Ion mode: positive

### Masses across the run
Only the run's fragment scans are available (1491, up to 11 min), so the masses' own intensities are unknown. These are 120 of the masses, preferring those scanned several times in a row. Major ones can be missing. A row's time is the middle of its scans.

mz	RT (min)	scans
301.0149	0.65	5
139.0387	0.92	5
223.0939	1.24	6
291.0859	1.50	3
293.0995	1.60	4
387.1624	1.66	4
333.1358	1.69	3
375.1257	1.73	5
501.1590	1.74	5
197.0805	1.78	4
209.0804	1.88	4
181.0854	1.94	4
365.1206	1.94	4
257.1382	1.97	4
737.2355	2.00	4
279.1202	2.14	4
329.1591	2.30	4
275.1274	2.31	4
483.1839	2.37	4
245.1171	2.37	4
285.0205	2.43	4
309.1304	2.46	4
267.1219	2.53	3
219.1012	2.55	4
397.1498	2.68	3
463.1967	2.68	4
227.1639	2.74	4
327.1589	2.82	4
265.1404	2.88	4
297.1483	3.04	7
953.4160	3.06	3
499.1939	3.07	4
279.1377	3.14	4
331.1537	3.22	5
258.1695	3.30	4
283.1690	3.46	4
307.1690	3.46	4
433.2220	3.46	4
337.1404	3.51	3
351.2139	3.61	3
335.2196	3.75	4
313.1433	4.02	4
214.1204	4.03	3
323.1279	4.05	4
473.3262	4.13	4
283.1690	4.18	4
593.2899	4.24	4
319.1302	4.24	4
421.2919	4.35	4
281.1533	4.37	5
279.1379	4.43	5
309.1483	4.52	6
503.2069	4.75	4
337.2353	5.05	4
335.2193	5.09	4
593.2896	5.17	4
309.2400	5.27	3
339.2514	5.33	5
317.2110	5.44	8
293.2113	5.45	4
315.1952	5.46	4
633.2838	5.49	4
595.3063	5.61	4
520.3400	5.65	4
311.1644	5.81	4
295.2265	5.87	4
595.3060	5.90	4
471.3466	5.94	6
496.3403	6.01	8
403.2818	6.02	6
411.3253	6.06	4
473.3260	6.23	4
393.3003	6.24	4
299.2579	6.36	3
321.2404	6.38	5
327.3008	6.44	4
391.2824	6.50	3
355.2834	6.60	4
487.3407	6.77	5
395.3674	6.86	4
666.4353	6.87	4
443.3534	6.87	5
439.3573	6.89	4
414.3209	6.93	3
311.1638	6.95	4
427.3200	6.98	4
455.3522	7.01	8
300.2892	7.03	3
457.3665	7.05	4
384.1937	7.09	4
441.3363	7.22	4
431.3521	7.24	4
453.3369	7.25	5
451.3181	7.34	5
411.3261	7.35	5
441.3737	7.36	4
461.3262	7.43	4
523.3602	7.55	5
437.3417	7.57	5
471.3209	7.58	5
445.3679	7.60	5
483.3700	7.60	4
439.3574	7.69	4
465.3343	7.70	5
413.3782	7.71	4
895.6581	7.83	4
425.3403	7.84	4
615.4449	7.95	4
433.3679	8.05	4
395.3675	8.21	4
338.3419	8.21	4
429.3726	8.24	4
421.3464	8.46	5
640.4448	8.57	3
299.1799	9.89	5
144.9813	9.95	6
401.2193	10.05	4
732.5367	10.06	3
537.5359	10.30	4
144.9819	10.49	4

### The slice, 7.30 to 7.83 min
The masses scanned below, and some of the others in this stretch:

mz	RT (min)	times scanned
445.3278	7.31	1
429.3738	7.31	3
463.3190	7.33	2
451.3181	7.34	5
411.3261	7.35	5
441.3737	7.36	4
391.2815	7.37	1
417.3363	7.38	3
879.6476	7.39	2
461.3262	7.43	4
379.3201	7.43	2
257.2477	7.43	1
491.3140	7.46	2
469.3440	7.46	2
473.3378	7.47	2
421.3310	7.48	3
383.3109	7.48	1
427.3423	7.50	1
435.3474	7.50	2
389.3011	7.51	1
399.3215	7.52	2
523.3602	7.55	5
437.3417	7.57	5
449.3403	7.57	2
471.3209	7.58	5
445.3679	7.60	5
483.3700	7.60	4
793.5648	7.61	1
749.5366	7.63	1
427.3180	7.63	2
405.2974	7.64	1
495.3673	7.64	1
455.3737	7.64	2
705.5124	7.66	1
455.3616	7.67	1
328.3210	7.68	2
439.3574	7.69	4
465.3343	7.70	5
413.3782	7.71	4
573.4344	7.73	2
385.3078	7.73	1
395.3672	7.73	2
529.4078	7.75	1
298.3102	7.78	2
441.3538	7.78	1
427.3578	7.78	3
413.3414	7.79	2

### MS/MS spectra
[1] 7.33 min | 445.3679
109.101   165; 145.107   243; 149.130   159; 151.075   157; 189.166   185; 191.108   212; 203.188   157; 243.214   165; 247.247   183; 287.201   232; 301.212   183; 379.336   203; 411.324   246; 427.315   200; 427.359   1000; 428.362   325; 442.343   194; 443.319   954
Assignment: Tentative composition C29H49O3+.

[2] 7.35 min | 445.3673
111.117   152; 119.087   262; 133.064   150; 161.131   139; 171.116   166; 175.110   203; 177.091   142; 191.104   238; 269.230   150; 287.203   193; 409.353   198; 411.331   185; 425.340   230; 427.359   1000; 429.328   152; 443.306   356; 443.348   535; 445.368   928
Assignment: The ion is C29H49O3+.

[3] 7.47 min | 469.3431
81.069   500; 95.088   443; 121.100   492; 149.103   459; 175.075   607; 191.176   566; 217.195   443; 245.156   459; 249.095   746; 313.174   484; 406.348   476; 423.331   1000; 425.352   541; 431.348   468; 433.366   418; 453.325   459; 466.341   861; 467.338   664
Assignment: Neutral losses: HCl to 433.366, CO2 to 425.352. Formula: undetermined. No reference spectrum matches.

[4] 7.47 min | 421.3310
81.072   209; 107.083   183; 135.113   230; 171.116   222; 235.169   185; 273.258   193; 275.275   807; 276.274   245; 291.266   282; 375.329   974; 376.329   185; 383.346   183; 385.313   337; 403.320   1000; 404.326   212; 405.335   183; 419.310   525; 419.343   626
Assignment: The ion is C26H45O4+.

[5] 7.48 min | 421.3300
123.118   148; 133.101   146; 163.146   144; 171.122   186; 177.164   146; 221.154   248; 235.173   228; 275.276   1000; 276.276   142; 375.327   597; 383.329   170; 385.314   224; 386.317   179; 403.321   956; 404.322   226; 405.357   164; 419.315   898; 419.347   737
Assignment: Tentative composition C26H45O4+.

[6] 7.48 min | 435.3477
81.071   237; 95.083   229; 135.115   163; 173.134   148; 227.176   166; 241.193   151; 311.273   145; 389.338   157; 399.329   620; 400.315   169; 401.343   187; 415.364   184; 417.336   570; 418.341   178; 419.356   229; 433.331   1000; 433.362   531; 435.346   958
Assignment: The ion is C27H47O4+.

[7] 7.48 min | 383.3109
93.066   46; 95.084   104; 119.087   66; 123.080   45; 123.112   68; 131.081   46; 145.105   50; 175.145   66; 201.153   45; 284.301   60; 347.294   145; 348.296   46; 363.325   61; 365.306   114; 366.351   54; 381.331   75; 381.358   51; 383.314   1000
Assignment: Small ions: 131.081 C5H11N2O2+, 123.080 C8H11O+. Formula: undetermined. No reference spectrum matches.

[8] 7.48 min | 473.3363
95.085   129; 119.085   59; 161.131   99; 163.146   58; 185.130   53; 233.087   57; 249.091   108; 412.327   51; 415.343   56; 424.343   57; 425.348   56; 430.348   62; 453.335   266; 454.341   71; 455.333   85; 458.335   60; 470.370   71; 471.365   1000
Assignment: Tentative composition C24H51NaO5P+. This scan alone may not settle the call. Some main peaks are unassigned, so the spectrum may be mixed.

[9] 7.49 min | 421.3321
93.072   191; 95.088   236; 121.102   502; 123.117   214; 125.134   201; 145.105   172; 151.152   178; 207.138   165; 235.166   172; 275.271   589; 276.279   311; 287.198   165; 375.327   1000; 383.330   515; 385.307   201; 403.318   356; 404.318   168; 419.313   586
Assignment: Tentative composition C26H45O4+.

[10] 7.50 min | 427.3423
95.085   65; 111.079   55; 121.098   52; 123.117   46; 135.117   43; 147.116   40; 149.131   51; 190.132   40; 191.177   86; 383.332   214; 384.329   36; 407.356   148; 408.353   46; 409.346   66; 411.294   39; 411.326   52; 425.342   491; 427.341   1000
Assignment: Small ions: 135.117 C10H15+, 123.117 C9H15+, 95.085 C7H11+. Formula: undetermined. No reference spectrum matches.

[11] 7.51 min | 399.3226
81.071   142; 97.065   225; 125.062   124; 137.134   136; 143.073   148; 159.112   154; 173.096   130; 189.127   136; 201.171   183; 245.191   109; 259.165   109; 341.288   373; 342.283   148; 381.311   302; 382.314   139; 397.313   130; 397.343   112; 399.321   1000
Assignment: Neutral losses: H2O to 381.311. Small ions: 97.065 C6H9O+. Formula: undetermined. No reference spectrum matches.

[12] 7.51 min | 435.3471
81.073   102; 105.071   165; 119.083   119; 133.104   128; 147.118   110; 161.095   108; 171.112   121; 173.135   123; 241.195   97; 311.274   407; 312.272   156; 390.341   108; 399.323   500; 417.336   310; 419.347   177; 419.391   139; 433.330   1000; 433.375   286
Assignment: Neutral losses: H2O to 417.336. Formula: undetermined. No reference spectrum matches.

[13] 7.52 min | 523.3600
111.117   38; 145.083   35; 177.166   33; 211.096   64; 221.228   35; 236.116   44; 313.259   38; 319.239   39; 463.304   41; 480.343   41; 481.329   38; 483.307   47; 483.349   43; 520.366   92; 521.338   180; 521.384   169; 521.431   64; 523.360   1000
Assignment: Tentative composition C28H52NaO7+. This scan alone may not settle the call.

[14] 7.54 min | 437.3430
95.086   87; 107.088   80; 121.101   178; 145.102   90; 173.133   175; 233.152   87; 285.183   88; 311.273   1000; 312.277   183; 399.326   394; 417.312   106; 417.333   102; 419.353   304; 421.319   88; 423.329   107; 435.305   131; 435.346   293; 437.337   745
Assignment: Small ions: 173.133 C13H17+, 121.101 C9H13+, 95.086 C7H11+. Formula: undetermined. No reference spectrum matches.

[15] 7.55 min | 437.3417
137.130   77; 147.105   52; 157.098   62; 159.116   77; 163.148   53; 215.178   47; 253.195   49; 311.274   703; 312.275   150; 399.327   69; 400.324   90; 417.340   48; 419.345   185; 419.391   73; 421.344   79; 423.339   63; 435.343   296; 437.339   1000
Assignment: Tentative composition C30H45O2+.

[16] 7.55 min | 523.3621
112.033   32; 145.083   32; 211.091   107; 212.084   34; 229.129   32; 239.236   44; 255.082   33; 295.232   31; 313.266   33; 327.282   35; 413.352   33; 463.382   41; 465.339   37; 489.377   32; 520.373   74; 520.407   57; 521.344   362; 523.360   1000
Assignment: Tentative composition C28H52NaO7+. This scan alone may not settle the call.

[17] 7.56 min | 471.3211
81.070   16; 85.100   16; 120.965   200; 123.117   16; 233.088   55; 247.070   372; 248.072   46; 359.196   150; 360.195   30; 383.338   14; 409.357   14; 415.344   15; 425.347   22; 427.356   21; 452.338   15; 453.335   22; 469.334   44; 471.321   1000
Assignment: Ion C24H49NaO5P+, likely [M+Na]+ of C24H49O5P; structure open. This scan alone may not settle the call. Confidence 0.70.
Ranked candidates for C24H49O5P [M+Na]+:
bis(2-ethylhexyl) (2-ethyl-6-oxohexyl) phosphate, CCCCC(CC)COP(=O)(OCC(CC)CCCC)OCC(CC)CCCC=O (0.35)
none of these (0.65)
Fragment ions:
81.070: C6H9+
85.100: C6H13+
123.117: C9H15+
247.070: C8H17NaO5P+
359.196: C16H33NaO5P+
471.321: C24H49NaO5P+ (precursor)

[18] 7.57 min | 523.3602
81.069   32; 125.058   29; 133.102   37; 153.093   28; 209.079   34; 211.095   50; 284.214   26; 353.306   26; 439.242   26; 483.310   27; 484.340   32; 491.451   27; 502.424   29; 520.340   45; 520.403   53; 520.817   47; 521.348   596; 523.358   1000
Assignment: Tentative composition C28H52NaO7+. This scan alone may not settle the call.

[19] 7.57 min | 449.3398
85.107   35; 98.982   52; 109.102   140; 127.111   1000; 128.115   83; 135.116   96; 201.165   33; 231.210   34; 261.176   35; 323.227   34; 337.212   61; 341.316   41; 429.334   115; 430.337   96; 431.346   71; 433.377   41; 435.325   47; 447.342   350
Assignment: Comes out with scan 17, and the two masses fit one molecule, C24H49O5P, as [M+Na]+ there and [M+H]+ here. The ion is then C24H50O5P+.
Fragment ions:
127.111: C8H15O+
135.116: C10H15+
337.212: C16H34O5P+

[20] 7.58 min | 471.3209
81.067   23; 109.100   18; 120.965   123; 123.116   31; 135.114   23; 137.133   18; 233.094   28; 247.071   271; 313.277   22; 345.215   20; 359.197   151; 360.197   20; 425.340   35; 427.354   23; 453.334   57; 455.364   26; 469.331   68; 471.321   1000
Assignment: Ion C24H49NaO5P+, likely [M+Na]+ of C24H49O5P; structure open.

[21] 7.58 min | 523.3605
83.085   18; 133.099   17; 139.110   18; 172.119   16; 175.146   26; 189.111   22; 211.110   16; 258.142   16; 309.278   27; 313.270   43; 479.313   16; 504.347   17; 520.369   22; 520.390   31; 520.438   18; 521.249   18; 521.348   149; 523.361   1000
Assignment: Tentative composition C28H52NaO7+. This scan alone may not settle the call.

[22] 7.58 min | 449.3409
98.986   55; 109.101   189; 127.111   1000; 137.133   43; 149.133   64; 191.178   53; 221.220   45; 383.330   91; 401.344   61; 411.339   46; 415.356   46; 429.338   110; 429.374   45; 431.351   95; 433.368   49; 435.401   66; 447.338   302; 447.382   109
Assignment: Appears at about the same time as scan 17, and together they fit one molecule, C24H49O5P, as [M+Na]+ there and [M+H]+ here. Going by this scan only: Small ions: 149.133 C11H17+, 109.101 C8H13+. Formula: undetermined. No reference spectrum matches.

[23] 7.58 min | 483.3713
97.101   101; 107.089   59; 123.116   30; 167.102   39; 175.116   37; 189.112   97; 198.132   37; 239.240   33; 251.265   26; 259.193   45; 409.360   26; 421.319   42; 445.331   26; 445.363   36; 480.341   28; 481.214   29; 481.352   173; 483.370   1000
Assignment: Small ions: 123.116 C9H15+, 97.101 C7H13+. Formula: undetermined. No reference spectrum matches.

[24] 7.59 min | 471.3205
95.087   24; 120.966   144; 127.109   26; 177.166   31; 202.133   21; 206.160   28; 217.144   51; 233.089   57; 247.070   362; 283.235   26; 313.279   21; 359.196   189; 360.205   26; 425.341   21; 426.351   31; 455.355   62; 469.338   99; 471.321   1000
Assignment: Ion C24H49NaO5P+, likely [M+Na]+ of C24H49O5P; structure open. Confidence 0.80.
Ranked candidates for C24H49O5P [M+Na]+:
bis(2-ethylhexyl) (2-ethyl-6-oxohexyl) phosphate, CCCCC(CC)COP(=O)(OCC(CC)CCCC)OCC(CC)CCCC=O (0.48)
none of these (0.52)
Fragment ions:
247.070: C8H17NaO5P+
359.196: C16H33NaO5P+
471.321: C24H49NaO5P+ (precursor)

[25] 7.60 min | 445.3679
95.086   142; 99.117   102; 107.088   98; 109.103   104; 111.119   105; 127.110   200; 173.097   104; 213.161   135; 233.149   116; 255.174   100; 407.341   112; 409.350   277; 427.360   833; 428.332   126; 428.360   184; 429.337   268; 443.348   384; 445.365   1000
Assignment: Tentative composition C29H49O3+.

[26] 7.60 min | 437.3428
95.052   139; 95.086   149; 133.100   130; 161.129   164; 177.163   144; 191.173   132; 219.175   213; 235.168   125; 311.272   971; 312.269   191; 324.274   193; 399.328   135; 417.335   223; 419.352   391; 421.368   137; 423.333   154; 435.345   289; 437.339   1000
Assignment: Tentative composition C30H45O2+. This scan alone may not settle the call.

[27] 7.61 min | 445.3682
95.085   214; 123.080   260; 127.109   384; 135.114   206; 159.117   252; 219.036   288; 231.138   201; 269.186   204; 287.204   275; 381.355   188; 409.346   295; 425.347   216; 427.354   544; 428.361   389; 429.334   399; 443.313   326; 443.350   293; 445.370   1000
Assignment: Neutral losses: 2 H2O to 409.346. Small ions: 159.117 C12H15+, 123.080 C8H11O+, 95.085 C7H11+. Formula: undetermined. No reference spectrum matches.

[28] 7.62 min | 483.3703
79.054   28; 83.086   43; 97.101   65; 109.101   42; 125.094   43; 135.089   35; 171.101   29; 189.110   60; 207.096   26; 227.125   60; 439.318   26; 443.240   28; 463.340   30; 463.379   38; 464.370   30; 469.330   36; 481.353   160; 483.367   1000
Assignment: Tentative composition C28H51O6+. This scan alone may not settle the call.

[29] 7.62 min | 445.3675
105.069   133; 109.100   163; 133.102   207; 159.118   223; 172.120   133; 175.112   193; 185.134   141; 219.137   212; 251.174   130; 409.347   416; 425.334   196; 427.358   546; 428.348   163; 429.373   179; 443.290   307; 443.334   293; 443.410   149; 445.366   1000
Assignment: The ion is C29H49O3+.

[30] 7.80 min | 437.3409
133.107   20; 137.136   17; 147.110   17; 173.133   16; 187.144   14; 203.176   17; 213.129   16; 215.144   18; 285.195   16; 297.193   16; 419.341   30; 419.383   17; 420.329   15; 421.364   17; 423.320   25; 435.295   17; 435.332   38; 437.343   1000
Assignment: Tentative composition C30H45O2+.

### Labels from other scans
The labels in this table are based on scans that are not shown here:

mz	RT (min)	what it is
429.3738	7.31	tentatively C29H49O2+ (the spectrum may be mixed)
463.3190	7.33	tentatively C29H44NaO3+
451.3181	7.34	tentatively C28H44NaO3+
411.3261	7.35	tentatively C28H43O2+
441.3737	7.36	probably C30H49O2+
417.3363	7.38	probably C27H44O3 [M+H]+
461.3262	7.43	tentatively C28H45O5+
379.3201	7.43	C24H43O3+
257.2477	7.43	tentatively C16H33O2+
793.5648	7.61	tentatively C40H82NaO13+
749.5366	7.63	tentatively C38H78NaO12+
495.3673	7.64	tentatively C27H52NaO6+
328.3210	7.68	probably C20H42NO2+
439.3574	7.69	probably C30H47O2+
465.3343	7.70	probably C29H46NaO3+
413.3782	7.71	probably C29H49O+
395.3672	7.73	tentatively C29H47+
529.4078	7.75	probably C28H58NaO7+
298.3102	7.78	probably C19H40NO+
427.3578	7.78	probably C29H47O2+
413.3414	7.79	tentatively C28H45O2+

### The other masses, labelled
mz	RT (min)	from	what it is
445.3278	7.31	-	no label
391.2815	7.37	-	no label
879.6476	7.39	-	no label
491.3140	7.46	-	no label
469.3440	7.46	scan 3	no label
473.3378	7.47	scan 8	tentatively C24H51NaO5P+ (the spectrum may be mixed)
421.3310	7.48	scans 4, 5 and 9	probably C26H45O4+
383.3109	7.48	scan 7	no label
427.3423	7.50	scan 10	no label
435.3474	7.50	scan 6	probably C27H47O4+
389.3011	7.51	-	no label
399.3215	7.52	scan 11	no label
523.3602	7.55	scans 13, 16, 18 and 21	tentatively C28H52NaO7+
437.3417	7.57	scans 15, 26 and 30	tentatively C30H45O2+
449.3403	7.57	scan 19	probably C24H49O5P [M+H]+
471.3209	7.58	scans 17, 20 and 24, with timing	probably [M+Na]+ of the molecule that gives 449.3403 (C24H49O5P)
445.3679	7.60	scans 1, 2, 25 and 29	tentatively C29H49O3+
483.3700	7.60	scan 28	tentatively C28H51O6+
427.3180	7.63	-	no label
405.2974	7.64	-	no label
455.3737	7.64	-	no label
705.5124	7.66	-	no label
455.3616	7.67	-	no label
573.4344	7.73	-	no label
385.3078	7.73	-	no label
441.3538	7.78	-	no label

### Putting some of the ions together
- At 7.57 min, 2 masses probably come from one molecule, C24H49O5P: 449.3403 [M+H]+ and 471.3209 [M+Na]+.